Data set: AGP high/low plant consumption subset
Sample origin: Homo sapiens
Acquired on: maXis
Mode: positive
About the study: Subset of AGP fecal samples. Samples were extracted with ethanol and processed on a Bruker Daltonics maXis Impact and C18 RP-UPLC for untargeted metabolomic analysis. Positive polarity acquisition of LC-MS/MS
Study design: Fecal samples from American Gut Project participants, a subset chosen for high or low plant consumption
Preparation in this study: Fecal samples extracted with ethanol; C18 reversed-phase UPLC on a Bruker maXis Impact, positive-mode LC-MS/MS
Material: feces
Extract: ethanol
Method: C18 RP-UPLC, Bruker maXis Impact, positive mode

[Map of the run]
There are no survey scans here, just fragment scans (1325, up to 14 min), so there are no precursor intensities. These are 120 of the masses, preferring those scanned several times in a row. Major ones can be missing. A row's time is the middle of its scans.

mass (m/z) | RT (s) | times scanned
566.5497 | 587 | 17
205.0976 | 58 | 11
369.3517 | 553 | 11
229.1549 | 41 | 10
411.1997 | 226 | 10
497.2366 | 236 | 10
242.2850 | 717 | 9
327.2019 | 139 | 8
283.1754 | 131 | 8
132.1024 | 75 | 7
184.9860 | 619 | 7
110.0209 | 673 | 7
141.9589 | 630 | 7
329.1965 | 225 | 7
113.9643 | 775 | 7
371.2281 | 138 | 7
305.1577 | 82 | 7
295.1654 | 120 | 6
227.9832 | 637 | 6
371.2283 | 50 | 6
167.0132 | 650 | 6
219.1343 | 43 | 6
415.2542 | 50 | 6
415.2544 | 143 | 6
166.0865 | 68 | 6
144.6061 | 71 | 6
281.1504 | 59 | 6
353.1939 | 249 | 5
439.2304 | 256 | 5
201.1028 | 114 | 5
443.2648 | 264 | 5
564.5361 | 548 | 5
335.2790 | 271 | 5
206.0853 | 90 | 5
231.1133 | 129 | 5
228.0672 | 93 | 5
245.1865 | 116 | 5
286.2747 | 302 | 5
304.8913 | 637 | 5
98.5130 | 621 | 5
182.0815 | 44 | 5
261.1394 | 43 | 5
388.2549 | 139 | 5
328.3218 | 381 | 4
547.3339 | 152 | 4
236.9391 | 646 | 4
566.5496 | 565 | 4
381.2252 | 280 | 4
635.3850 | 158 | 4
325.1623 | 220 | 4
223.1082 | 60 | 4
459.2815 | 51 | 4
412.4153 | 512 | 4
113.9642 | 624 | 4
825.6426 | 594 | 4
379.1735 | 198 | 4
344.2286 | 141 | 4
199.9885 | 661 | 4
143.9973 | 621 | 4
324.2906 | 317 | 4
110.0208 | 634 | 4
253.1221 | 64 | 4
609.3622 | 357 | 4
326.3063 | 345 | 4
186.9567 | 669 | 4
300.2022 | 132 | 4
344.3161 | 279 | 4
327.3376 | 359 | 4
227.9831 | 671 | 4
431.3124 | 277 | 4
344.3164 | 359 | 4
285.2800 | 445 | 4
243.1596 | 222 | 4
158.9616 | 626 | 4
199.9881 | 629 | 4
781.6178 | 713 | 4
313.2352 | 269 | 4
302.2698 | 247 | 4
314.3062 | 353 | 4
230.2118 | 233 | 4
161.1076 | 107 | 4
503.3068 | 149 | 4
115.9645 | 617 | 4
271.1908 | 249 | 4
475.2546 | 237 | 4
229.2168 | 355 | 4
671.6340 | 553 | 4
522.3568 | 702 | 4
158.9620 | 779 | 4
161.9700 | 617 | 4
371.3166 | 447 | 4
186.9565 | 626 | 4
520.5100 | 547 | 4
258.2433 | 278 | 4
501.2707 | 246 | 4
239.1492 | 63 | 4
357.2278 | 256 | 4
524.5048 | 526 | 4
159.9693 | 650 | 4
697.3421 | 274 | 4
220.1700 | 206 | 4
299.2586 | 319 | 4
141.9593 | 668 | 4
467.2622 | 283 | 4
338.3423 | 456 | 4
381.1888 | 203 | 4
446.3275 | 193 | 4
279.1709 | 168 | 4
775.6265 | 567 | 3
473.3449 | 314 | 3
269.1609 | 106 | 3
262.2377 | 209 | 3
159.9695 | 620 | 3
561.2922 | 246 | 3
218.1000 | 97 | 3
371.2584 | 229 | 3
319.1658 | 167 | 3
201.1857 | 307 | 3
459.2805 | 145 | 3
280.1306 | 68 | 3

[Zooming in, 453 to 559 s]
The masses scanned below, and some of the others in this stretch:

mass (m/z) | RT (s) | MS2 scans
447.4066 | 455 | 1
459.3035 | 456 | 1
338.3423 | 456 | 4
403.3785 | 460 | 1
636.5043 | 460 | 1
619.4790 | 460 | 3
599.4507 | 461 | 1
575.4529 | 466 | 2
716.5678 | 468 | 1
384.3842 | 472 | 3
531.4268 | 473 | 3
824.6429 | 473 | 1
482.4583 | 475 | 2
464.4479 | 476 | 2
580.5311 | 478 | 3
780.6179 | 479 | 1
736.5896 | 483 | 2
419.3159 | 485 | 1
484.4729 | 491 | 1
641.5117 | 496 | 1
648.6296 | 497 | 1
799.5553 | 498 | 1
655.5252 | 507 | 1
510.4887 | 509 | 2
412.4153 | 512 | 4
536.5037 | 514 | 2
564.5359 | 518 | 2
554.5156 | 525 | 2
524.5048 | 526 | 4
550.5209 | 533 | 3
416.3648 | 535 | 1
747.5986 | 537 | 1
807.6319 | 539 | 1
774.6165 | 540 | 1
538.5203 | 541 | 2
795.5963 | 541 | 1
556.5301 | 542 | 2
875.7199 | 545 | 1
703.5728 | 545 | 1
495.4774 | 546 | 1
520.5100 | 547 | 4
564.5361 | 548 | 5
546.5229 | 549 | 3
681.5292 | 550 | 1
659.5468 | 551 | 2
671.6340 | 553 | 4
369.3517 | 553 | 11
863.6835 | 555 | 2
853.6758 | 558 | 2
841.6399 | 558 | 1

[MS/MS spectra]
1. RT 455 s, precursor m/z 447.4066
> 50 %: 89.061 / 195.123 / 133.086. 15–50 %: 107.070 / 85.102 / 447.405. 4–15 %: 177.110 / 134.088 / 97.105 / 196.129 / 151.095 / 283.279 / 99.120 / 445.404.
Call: Likely formula C26H54O5 ([M+H]+, ion C26H55O5+).
Assigned peaks: 107.070 = C4H11O3+ | 195.123 = C8H19O5+ | 447.405 = C26H55O5+ (precursor)
Candidates for C26H54O5 [M+H]+, with the chance of each: 2-[2-[2-(2-octadecoxyethoxy)ethoxy]ethoxy]ethanol, CCCCCCCCCCCCCCCCCCOCCOCCOCCOCCO: 0.49 | not listed: 0.51

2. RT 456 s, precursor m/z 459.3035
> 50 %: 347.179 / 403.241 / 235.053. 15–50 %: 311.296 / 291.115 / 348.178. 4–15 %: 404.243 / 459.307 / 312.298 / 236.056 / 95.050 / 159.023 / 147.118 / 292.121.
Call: Likely formula C28H43O3P ([M+H]+, ion C28H44O3P+). Likely class: Benzene and substituted derivatives.
Assigned peaks: 147.118 = C11H15+ | 235.053 = C12H12O3P+ | 291.115 = C16H20O3P+ | 347.179 = C20H28O3P+ | 403.241 = C24H36O3P+ | 459.307 = C28H44O3P+ (precursor)
Candidates for C28H43O3P [M+H]+, with the chance of each: bis(2,4-ditert-butylphenyl) hydrogen phosphite, CC(C)(C)c1ccc(OP(O)Oc2ccc(C(C)(C)C)cc2C(C)(C)C)c(C(C)(C)C)c1: 0.49 | bis(3,5-ditert-butylphenyl) hydrogen phosphite, CC(C)(C)c1cc(OP(O)Oc2cc(C(C)(C)C)cc(C(C)(C)C)c2)cc(C(C)(C)C)c1: 0.03 | bis(3,4-ditert-butylphenyl) hydrogen phosphite, CC(C)(C)c1ccc(OP(O)Oc2ccc(C(C)(C)C)c(C(C)(C)C)c2)cc1C(C)(C)C: 0.03 | not listed: 0.45

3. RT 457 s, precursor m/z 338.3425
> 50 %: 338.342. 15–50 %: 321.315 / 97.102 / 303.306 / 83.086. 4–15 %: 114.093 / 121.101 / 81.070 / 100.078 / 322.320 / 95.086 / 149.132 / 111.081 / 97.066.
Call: Likely formula C22H43NO ([M+H]+, ion C22H44NO+). Likely class: Fatty Acyls.
Assigned peaks: 81.070 = C6H9+ | 83.086 = C6H11+ | 95.086 = C7H11+ | 97.066 = C6H9O+ | 97.102 = C7H13+ | 111.081 = C7H11O+ | 121.101 = C9H13+ | 149.132 = C11H17+ | 303.306 = C22H39+ | 321.315 = C22H41O+ | 338.342 = C22H44NO+ (precursor)

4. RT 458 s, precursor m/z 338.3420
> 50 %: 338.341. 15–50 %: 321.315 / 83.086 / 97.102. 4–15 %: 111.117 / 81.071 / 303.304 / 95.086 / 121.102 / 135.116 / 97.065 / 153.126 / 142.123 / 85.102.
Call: Likely formula C22H43NO ([M+H]+, ion C22H44NO+). Likely class: Fatty Acyls.
Assigned peaks: 81.071 = C6H9+ | 83.086 = C6H11+ | 85.102 = C6H13+ | 95.086 = C7H11+ | 97.065 = C6H9O+ | 97.102 = C7H13+ | 111.117 = C8H15+ | 121.102 = C9H13+ | 142.123 = C8H16NO+ | 303.304 = C22H39+ | 321.315 = C22H41O+ | 338.341 = C22H44NO+ (precursor)

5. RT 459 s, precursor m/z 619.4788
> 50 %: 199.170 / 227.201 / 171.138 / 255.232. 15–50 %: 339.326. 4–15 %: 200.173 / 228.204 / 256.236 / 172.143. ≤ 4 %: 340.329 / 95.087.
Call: The ion is C34H67O9+. Another ion of the same compound would help confirm this.
Assigned peaks: 171.138 = C10H19O2+ | 199.170 = C12H23O2+ | 227.201 = C14H27O2+ | 255.232 = C16H31O2+ | 339.326 = C22H43O2+

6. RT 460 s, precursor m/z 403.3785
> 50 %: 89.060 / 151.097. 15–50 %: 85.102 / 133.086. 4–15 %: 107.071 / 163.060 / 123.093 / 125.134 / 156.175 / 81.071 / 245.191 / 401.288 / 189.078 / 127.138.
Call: Tentatively 2-[2-(2-octadecoxyethoxy)ethoxy]ethanol, CCCCCCCCCCCCCCCCCCOCCOCCOCCO or a related isomer (C24H50O4, [M+H]+). Likely class: Organooxygen compounds. A better scan would help confirm this.
Assigned peaks: 85.102 = C6H13+ | 107.071 = C4H11O3+ | 125.134 = C9H17+ | 151.097 = C6H15O4+

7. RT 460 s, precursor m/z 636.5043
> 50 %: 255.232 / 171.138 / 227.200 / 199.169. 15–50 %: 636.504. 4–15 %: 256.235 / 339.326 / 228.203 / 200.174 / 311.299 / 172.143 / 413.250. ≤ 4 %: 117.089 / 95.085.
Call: Likely formula C34H66O9 ([M+NH4]+, ion C34H70NO9+).
Assigned peaks: 171.138 = C10H19O2+ | 199.169 = C12H23O2+ | 227.200 = C14H27O2+ | 255.232 = C16H31O2+ | 339.326 = C22H43O2+ | 636.504 = C34H70NO9+ (precursor)
Candidates for C34H66O9 [M+NH4]+, with the chance of each: CCCCCCCCCCCCCC(=O)OCCOCCOCCOCCOCCOCCOC(=O)CCCCCCC (in silico): 0.20 | CCCCCCCCCCCC(=O)OCCOCCOCCOCCOCCOCCOC(=O)CCCCCCCCC: 0.03 | not listed: 0.77

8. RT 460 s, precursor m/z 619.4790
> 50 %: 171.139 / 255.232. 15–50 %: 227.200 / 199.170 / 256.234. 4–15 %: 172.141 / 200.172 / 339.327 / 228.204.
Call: Appears at about the same time as scan 7, and the two masses fit one molecule, C34H66O9, as [M+NH4]+ there and [M+H]+ here. So this ion is probably C34H67O9+.
Assigned peaks: 171.139 = C10H19O2+ | 199.170 = C12H23O2+ | 227.200 = C14H27O2+ | 255.232 = C16H31O2+ | 339.327 = C22H43O2+

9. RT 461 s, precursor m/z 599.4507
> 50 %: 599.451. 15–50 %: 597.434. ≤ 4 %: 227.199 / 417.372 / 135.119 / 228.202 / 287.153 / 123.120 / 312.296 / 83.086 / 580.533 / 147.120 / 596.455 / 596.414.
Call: Tentative composition C32H64NaO8+. Another ion of the same compound would help confirm this.

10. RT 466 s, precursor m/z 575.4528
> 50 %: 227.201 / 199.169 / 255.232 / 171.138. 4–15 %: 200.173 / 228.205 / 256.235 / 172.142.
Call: Tentative composition C32H63O8+.
Assigned peaks: 171.138 = C10H19O2+ | 199.169 = C12H23O2+ | 227.201 = C14H27O2+ | 255.232 = C16H31O2+
Candidates for C32H62O8 [M+H]+, with the chance of each: CCCCCCCCCCCCCC(=O)OCCOCCOCCOCCOCCOC(=O)CCCCCCC (in silico): 0.16 | not listed: 0.84

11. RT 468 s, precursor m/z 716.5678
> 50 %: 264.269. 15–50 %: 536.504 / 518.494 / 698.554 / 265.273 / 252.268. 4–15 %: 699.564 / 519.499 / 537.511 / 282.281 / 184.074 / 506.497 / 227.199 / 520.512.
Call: Likely formula C40H77NO9 ([M+H]+, ion C40H78NO9+). Likely class: Sphingolipids.
Assigned peaks: 252.268 = C17H34N+ | 264.269 = C18H34N+ | 282.281 = C18H36NO+ | 518.494 = C34H64NO2+ | 520.512 = C34H66NO2+ | 536.504 = C34H66NO3+

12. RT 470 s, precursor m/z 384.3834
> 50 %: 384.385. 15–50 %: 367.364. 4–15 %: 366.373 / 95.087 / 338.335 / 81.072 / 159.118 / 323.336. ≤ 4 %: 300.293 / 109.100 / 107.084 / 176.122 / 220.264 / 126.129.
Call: Tentative composition C24H50NO2+.

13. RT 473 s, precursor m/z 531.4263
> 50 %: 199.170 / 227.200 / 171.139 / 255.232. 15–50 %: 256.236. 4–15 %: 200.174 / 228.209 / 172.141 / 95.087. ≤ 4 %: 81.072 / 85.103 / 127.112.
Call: Tentative composition C30H59O7+.
Assigned peaks: 171.139 = C10H19O2+ | 199.170 = C12H23O2+ | 255.232 = C16H31O2+
Candidates for C30H58O7 [M+H]+, with the chance of each: CCCCCCCCCCCC(=O)OCCOCCOCCOCCOC(=O)CCCCCCCCC: 0.48 | not listed: 0.52

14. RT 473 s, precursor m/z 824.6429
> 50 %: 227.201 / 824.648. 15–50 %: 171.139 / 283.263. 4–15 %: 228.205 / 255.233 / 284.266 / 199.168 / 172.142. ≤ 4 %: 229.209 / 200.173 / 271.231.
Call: Likely formula C44H86O12 ([M+NH4]+, ion C44H90NO12+).
Assigned peaks: 171.139 = C10H19O2+ | 227.201 = C14H27O2+ | 255.233 = C16H31O2+ | 283.263 = C18H35O2+ | 824.648 = C44H90NO12+ (precursor)
Candidates for C44H86O12 [M+NH4]+, with the chance of each: CCCCCCCCCCCCCC(=O)OCCOCCOCCOCCOCCOCCOCCOCCOCCOC(=O)CCCCCCCCCCC (in silico): 0.19 | not listed: 0.81

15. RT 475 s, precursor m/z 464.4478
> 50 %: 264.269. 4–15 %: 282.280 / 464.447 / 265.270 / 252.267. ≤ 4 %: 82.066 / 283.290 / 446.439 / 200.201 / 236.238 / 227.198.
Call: The ion is C30H58NO2+. Likely class: Sphingolipids.
Assigned peaks: 264.269 = C18H34N+ | 282.280 = C18H36NO+

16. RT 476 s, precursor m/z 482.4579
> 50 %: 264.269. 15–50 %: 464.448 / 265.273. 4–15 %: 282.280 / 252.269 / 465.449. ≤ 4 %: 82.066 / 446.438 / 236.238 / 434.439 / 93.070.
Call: Cer 18:1;O2/12:0, C30H59NO3, [M+H]+; ceramide by its class-specific fragments. Double-bond positions are not determined.
Assigned peaks: 252.269 = C17H34N+ | 264.269 = C18H34N+ | 282.280 = C18H36NO+ | 464.448 = C30H58NO2+

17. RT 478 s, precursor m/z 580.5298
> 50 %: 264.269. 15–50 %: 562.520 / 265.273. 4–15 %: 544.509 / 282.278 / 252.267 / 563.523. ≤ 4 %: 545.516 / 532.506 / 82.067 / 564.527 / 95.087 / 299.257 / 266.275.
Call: Likely formula C36H69NO4 ([M+H]+, ion C36H70NO4+). Likely class: Sphingolipids.
Assigned peaks: 264.269 = C18H34N+ | 282.278 = C18H36NO+ | 544.509 = C36H66NO2+ | 562.520 = C36H68NO3+

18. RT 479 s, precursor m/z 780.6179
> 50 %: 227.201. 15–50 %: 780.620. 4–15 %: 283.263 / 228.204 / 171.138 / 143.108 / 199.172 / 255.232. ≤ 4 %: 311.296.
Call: Tentative composition C42H86NO11+.
Assigned peaks: 143.108 = C8H15O2+ | 171.138 = C10H19O2+ | 227.201 = C14H27O2+ | 255.232 = C16H31O2+ | 283.263 = C18H35O2+ | 780.620 = C42H86NO11+ (precursor)
Candidates for C42H82O11 [M+NH4]+, with the chance of each: CCCCCCCCCCCCCC(=O)OCCOCCOCCOCCOCCOCCOCCOCCOC(=O)CCCCCCCCCCC (in silico): 0.14 | not listed: 0.86

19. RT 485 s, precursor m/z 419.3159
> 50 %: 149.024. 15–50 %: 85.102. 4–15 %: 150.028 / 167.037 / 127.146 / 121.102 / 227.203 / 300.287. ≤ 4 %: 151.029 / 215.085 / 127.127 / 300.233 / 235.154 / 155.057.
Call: Likely formula C26H42O4 ([M+H]+, ion C26H43O4+). Likely class: Benzene and substituted derivatives.
Assigned peaks: 85.102 = C6H13+ | 121.102 = C9H13+ | 149.024 = C8H5O3+
Candidates for C26H42O4 [M+H]+, with the chance of each: Diisononyl phthalate, CC(C)CCCCCCOC(=O)c1ccccc1C(=O)OCCCCCCC(C)C: 0.08 | bis(4,5-dimethylheptyl) benzene-1,2-dicarboxylate, CCC(C)C(C)CCCOC(=O)c1ccccc1C(=O)OCCCC(C)C(C)CC: 0.06 | Dinonyl phthalate, CCCCCCCCCOC(=O)c1ccccc1C(=O)OCCCCCCCCC: 0.04 | Octyl decyl phthalate, CCCCCCCCCCOC(=O)c1ccccc1C(=O)OCCCCCCCC: 0.04 | bis(4,5,5-trimethylhexyl) benzene-1,2-dicarboxylate, CC(CCCOC(=O)c1ccccc1C(=O)OCCCC(C)C(C)(C)C)C(C)(C)C: 0.03 | not listed: 0.75

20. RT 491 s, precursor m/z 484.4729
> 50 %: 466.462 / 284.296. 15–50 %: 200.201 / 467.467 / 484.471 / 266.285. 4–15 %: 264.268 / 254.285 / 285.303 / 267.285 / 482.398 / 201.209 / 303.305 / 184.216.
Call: C30H61NO3, [M+H]+: Cer 30:0;O2 or an isomer (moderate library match). Belongs to ceramide.
Assigned peaks: 200.201 = C12H26NO+ | 254.285 = C17H36N+ | 266.285 = C18H36N+ | 284.296 = C18H38NO+ | 466.462 = C30H60NO2+ | 484.471 = C30H62NO3+ (precursor)

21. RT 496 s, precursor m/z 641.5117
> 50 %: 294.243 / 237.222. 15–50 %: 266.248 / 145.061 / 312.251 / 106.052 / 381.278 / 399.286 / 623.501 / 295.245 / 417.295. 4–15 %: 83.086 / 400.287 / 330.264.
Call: Likely formula C36H68N2O7 ([M+H]+, ion C36H69N2O7+). Likely class: Carboxylic acids and derivatives.
Assigned peaks: 83.086 = C6H11+ | 106.052 = C6H6N2+• | 145.061 = C5H9N2O3+ | 237.222 = C16H29O+ | 266.248 = C17H32NO+ | 294.243 = C18H32NO2+ | 330.264 = C18H36NO4+ | 399.286 = C21H39N2O5+ | 623.501 = C36H67N2O6+
Candidates for C36H68N2O7 [M+H]+, with the chance of each: Topostin D (D640), CCCCCCCCCCCCCC(CC(=O)NCC(=O)NC(CO)C(=O)O)OC(=O)CCCCCCCCCCCC(C)C: 0.21 | CC(C)CCCCCCCCCCCC(=O)OC(CCCCCCCCCCC(C)C)CC(=O)NCC(=O)NC(CO)C(=O)O: 0.20 | NAGlySer 15:0/16:0, CCCCCCCCCCCCCCC(=O)OC(CCCCCCCC)CCCCCCC(=O)NCC(=O)NC(CO)C(=O)O: 0.13 | not listed: 0.46

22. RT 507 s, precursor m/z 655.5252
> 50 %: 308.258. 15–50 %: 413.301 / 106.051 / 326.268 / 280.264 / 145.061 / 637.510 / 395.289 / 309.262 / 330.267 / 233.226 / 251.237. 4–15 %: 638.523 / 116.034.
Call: Tentatively CC(C)CCCCCCCCCCCC(=O)OC(CCCCCCCCCCCC(C)C)CC(=O)NCC(=O)NC(CO)C(=O)O or a related isomer (C37H70N2O7, [M+H]+). Likely class: Carboxylic acids and derivatives.
Assigned peaks: 106.051 = C3H8NO3+ | 116.034 = C4H6NO3+ | 145.061 = C5H9N2O3+ | 251.237 = C17H31O+ | 280.264 = C18H34NO+ | 308.258 = C19H34NO2+ | 330.267 = C21H34N2O+• | 395.289 = C22H39N2O4+ | 413.301 = C22H41N2O5+ | 638.523 = C37H70N2O6+•
Candidates for C37H70N2O7 [M+H]+, with the chance of each: CC(C)CCCCCCCCCCCC(=O)OC(CCCCCCCCCCCC(C)C)CC(=O)NCC(=O)NC(CO)C(=O)O: 0.48 | NAGlySer 15:0/17:0, CCCCCCCCCCCCCCC(=O)OC(CCCCCCCC)CCCCCCCC(=O)NCC(=O)NC(CO)C(=O)O: 0.05 | not listed: 0.47

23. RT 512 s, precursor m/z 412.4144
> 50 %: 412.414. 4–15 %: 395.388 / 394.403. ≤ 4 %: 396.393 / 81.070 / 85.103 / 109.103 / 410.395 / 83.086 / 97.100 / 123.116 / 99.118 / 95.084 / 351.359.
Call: Tentatively NAE 24:0, CCCCCCCCCCCCCCCCCCCCCCCC(=O)NCCO or a related isomer (C26H53NO2, [M+H]+). A better scan would help confirm this.
Assigned peaks: 81.070 = C6H9+ | 83.086 = C6H11+ | 97.100 = C7H13+ | 123.116 = C9H15+ | 394.403 = C26H52NO+ | 395.388 = C26H51O2+ | 412.414 = C26H54NO2+ (precursor)
Candidates for C26H53NO2 [M+H]+, with the chance of each: NAE 24:0, CCCCCCCCCCCCCCCCCCCCCCCC(=O)NCCO: 0.17 | not listed: 0.83

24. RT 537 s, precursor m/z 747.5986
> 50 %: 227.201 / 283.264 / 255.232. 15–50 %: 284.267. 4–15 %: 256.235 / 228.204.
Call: [M+H]+ of C42H82O10; probably CCCCCCCCCCCCCCCC(=O)OCCOCCOCCOCCOCCOCCOCCOC(=O)CCCCCCCCCCC or a near isomer.
Assigned peaks: 227.201 = C14H27O2+ | 255.232 = C16H31O2+ | 283.264 = C18H35O2+

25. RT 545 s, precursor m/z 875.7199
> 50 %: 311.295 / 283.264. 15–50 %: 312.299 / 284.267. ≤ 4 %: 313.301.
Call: Tentatively CCCCCCCCCCCCCCCCCC(=O)OCCOCCOCCOCCOCCOCCOCCOCCOC(=O)CCCCCCCCCCCCCCC or a related isomer (C50H98O11, [M+H]+).
Assigned peaks: 283.264 = C18H35O2+ | 311.295 = C20H39O2+
Candidates for C50H98O11 [M+H]+, with the chance of each: CCCCCCCCCCCCCCCCCC(=O)OCCOCCOCCOCCOCCOCCOCCOCCOC(=O)CCCCCCCCCCCCCCC: 0.40 | not listed: 0.60

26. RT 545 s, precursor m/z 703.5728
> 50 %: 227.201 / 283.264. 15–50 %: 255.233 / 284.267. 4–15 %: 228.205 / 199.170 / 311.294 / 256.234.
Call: [M+H]+ of C40H78O9; probably CCCCCCCCCCCCCCCC(=O)OCCOCCOCCOCCOCCOCCOC(=O)CCCCCCCCCCC or a near isomer.
Assigned peaks: 199.170 = C12H23O2+ | 227.201 = C14H27O2+ | 255.233 = C16H31O2+ | 283.264 = C18H35O2+ | 311.294 = C20H39O2+

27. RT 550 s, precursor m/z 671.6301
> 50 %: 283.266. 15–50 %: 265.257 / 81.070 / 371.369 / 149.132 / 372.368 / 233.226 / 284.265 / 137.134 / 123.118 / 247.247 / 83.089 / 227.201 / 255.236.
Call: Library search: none. No confident formula. By mass alone: 81.070 C6H9+.

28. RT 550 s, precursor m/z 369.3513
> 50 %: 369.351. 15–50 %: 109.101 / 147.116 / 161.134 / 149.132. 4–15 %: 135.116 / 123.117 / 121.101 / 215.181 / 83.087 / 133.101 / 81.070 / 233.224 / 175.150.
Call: The ion is C27H45+. A better scan would help confirm this.
Assigned peaks: 81.070 = C6H9+ | 109.101 = C8H13+ | 121.101 = C9H13+ | 123.117 = C9H15+ | 133.101 = C10H13+ | 147.116 = C11H15+ | 149.132 = C11H17+ | 215.181 = C16H23+ | 369.351 = C27H45+ (precursor)

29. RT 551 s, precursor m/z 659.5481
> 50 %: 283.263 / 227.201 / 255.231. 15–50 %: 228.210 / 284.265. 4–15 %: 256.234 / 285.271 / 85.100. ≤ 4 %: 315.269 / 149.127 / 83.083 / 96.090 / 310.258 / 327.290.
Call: [M+H]+ of C38H74O8; probably CCCCCCCCCCCCCCCC(=O)OCCOCCOCCOCCOCCOC(=O)CCCCCCCCCCC or a near isomer.
Assigned peaks: 227.201 = C14H27O2+ | 255.231 = C16H31O2+ | 283.263 = C18H35O2+

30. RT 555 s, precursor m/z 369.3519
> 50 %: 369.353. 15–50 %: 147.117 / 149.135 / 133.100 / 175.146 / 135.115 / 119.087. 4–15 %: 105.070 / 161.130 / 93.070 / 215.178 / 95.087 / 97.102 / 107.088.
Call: The ion is C27H45+. A better scan would help confirm this.

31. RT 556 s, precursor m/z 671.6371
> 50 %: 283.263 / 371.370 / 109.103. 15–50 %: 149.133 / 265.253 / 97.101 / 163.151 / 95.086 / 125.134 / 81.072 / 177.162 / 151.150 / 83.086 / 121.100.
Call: Tentative composition C45H83O3+.
Assigned peaks: 83.086 = C6H11+ | 95.086 = C7H11+ | 97.101 = C7H13+ | 121.100 = C9H13+ | 149.133 = C11H17+ | 265.253 = C18H33O+ | 283.263 = C18H35O2+
Candidates for C45H82O3 [M+H]+, with the chance of each: CCCCCCC(O)CCCCCCCCCCC(=O)OC1CCC2(C)C(CCC3C2CCC2(C)C(C(C)CCCC(C)C)CCC32)C1: 0.19 | CCCCCCC(O)CCCCCCCCCCC(=O)OCC(C)CCCC(C)C1CCC2C3CCC4CCCCC4(C)C3CCC12C (in silico): 0.04 | not listed: 0.77

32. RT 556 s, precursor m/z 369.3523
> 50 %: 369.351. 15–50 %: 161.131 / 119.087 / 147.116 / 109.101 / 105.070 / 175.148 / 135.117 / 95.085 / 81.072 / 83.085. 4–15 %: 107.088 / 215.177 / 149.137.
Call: The ion is C27H45+. Likely class: Steroids and steroid derivatives.
Assigned peaks: 83.085 = C6H11+ | 95.085 = C7H11+ | 105.070 = C8H9+ | 109.101 = C8H13+ | 119.087 = C9H11+ | 135.117 = C10H15+ | 147.116 = C11H15+ | 175.148 = C13H19+ | 369.351 = C27H45+ (precursor)

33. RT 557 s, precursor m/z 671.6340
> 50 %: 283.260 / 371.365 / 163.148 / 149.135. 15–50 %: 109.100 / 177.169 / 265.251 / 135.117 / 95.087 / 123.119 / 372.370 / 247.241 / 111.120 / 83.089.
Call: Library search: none. No confident formula. By mass alone: 163.148 C12H19+, 135.117 C10H15+.

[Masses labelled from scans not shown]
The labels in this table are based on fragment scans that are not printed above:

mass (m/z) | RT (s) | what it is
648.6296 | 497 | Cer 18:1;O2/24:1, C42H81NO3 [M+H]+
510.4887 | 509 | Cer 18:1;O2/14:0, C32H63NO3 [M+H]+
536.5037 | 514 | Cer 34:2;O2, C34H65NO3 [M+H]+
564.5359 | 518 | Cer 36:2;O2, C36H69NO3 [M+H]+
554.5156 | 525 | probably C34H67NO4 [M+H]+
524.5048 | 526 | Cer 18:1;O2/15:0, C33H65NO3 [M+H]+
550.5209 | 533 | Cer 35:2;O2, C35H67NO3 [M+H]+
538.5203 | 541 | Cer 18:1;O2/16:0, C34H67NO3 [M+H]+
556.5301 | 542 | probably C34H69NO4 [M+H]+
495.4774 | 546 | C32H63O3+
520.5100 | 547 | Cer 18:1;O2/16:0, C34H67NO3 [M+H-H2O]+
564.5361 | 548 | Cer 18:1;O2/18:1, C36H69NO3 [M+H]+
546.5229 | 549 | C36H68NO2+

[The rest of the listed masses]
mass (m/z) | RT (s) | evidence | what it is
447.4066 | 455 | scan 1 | probably C26H54O5 [M+H]+
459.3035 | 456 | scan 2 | probably C28H43O3P [M+H]+
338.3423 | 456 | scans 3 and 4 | probably C22H43NO [M+H]+
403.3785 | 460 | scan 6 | tentatively 2-[2-(2-octadecoxyethoxy)ethoxy]ethanol or an isomer, C24H50O4 [M+H]+, usually a lab contaminant
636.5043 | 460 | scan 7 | probably C34H66O9 [M+NH4]+
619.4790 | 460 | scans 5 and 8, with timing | probably [M+H]+ of the molecule that gives 636.5043 (C34H66O9)
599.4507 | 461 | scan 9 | tentatively C32H64NaO8+
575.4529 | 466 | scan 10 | tentatively C32H63O8+
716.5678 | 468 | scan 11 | probably C40H77NO9 [M+H]+
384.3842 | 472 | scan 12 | tentatively C24H50NO2+
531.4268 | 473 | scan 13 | tentatively C30H59O7+
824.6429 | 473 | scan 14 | probably C44H86O12 [M+NH4]+
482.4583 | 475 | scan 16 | Cer 18:1;O2/12:0, C30H59NO3 [M+H]+
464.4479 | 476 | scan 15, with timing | probably [M+H-H2O]+ of the molecule that gives 482.4583 (Cer 18:1;O2/12:0)
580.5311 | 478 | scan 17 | probably C36H69NO4 [M+H]+
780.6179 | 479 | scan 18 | tentatively C42H86NO11+
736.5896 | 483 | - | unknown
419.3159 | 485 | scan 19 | probably C26H42O4 [M+H]+
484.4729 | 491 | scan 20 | tentatively Cer 30:0;O2 or an isomer, C30H61NO3 [M+H]+
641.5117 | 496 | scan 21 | probably C36H68N2O7 [M+H]+
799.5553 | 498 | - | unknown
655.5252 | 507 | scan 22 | tentatively CC(C)CCCCCCCCCCCC(=O)OC(CCCCCCCCCCCC(C)C)CC(=O)NCC(=O)NC(CO)C(=O)O or an isomer, C37H70N2O7 [M+H]+
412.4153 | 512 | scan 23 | tentatively NAE 24:0 or an isomer, C26H53NO2 [M+H]+
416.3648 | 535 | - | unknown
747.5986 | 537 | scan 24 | likely CCCCCCCCCCCCCCCC(=O)OCCOCCOCCOCCOCCOCCOCCOC(=O)CCCCCCCCCCC or an isomer, C42H82O10 [M+H]+, usually a lab contaminant
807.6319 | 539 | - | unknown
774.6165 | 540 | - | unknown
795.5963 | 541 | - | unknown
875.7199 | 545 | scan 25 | tentatively CCCCCCCCCCCCCCCCCC(=O)OCCOCCOCCOCCOCCOCCOCCOCCOC(=O)CCCCCCCCCCCCCCC or an isomer, C50H98O11 [M+H]+, usually a lab contaminant
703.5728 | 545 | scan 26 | likely CCCCCCCCCCCCCCCC(=O)OCCOCCOCCOCCOCCOCCOC(=O)CCCCCCCCCCC or an isomer, C40H78O9 [M+H]+, usually a lab contaminant
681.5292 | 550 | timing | probably [M+Na]+ of the molecule that gives 659.5468 (C38H74O8), usually a lab contaminant
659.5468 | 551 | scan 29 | likely CCCCCCCCCCCCCCCC(=O)OCCOCCOCCOCCOCCOC(=O)CCCCCCCCCCC or an isomer, C38H74O8 [M+H]+, usually a lab contaminant
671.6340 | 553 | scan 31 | tentatively C45H83O3+
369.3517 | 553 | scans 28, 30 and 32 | probably C27H45+
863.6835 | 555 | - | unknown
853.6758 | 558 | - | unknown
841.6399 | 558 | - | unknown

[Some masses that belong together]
- At 460 s, 2 masses probably come from one molecule, C34H66O9: 636.5043 [M+NH4]+ and 619.4790 [M+H]+.
- At 475 s, 2 masses probably come from one molecule, Cer 18:1;O2/12:0 (C30H59NO3): 482.4583 [M+H]+ and 464.4479 [M+H-H2O]+.
- At 551 s, 2 masses probably come from one molecule, likely CCCCCCCCCCCCCCCC(=O)OCCOCCOCCOCCOCCOC(=O)CCCCCCCCCCC or an isomer (C38H74O8), usually a lab contaminant: 659.5468 [M+H]+ and 681.5292 [M+Na]+.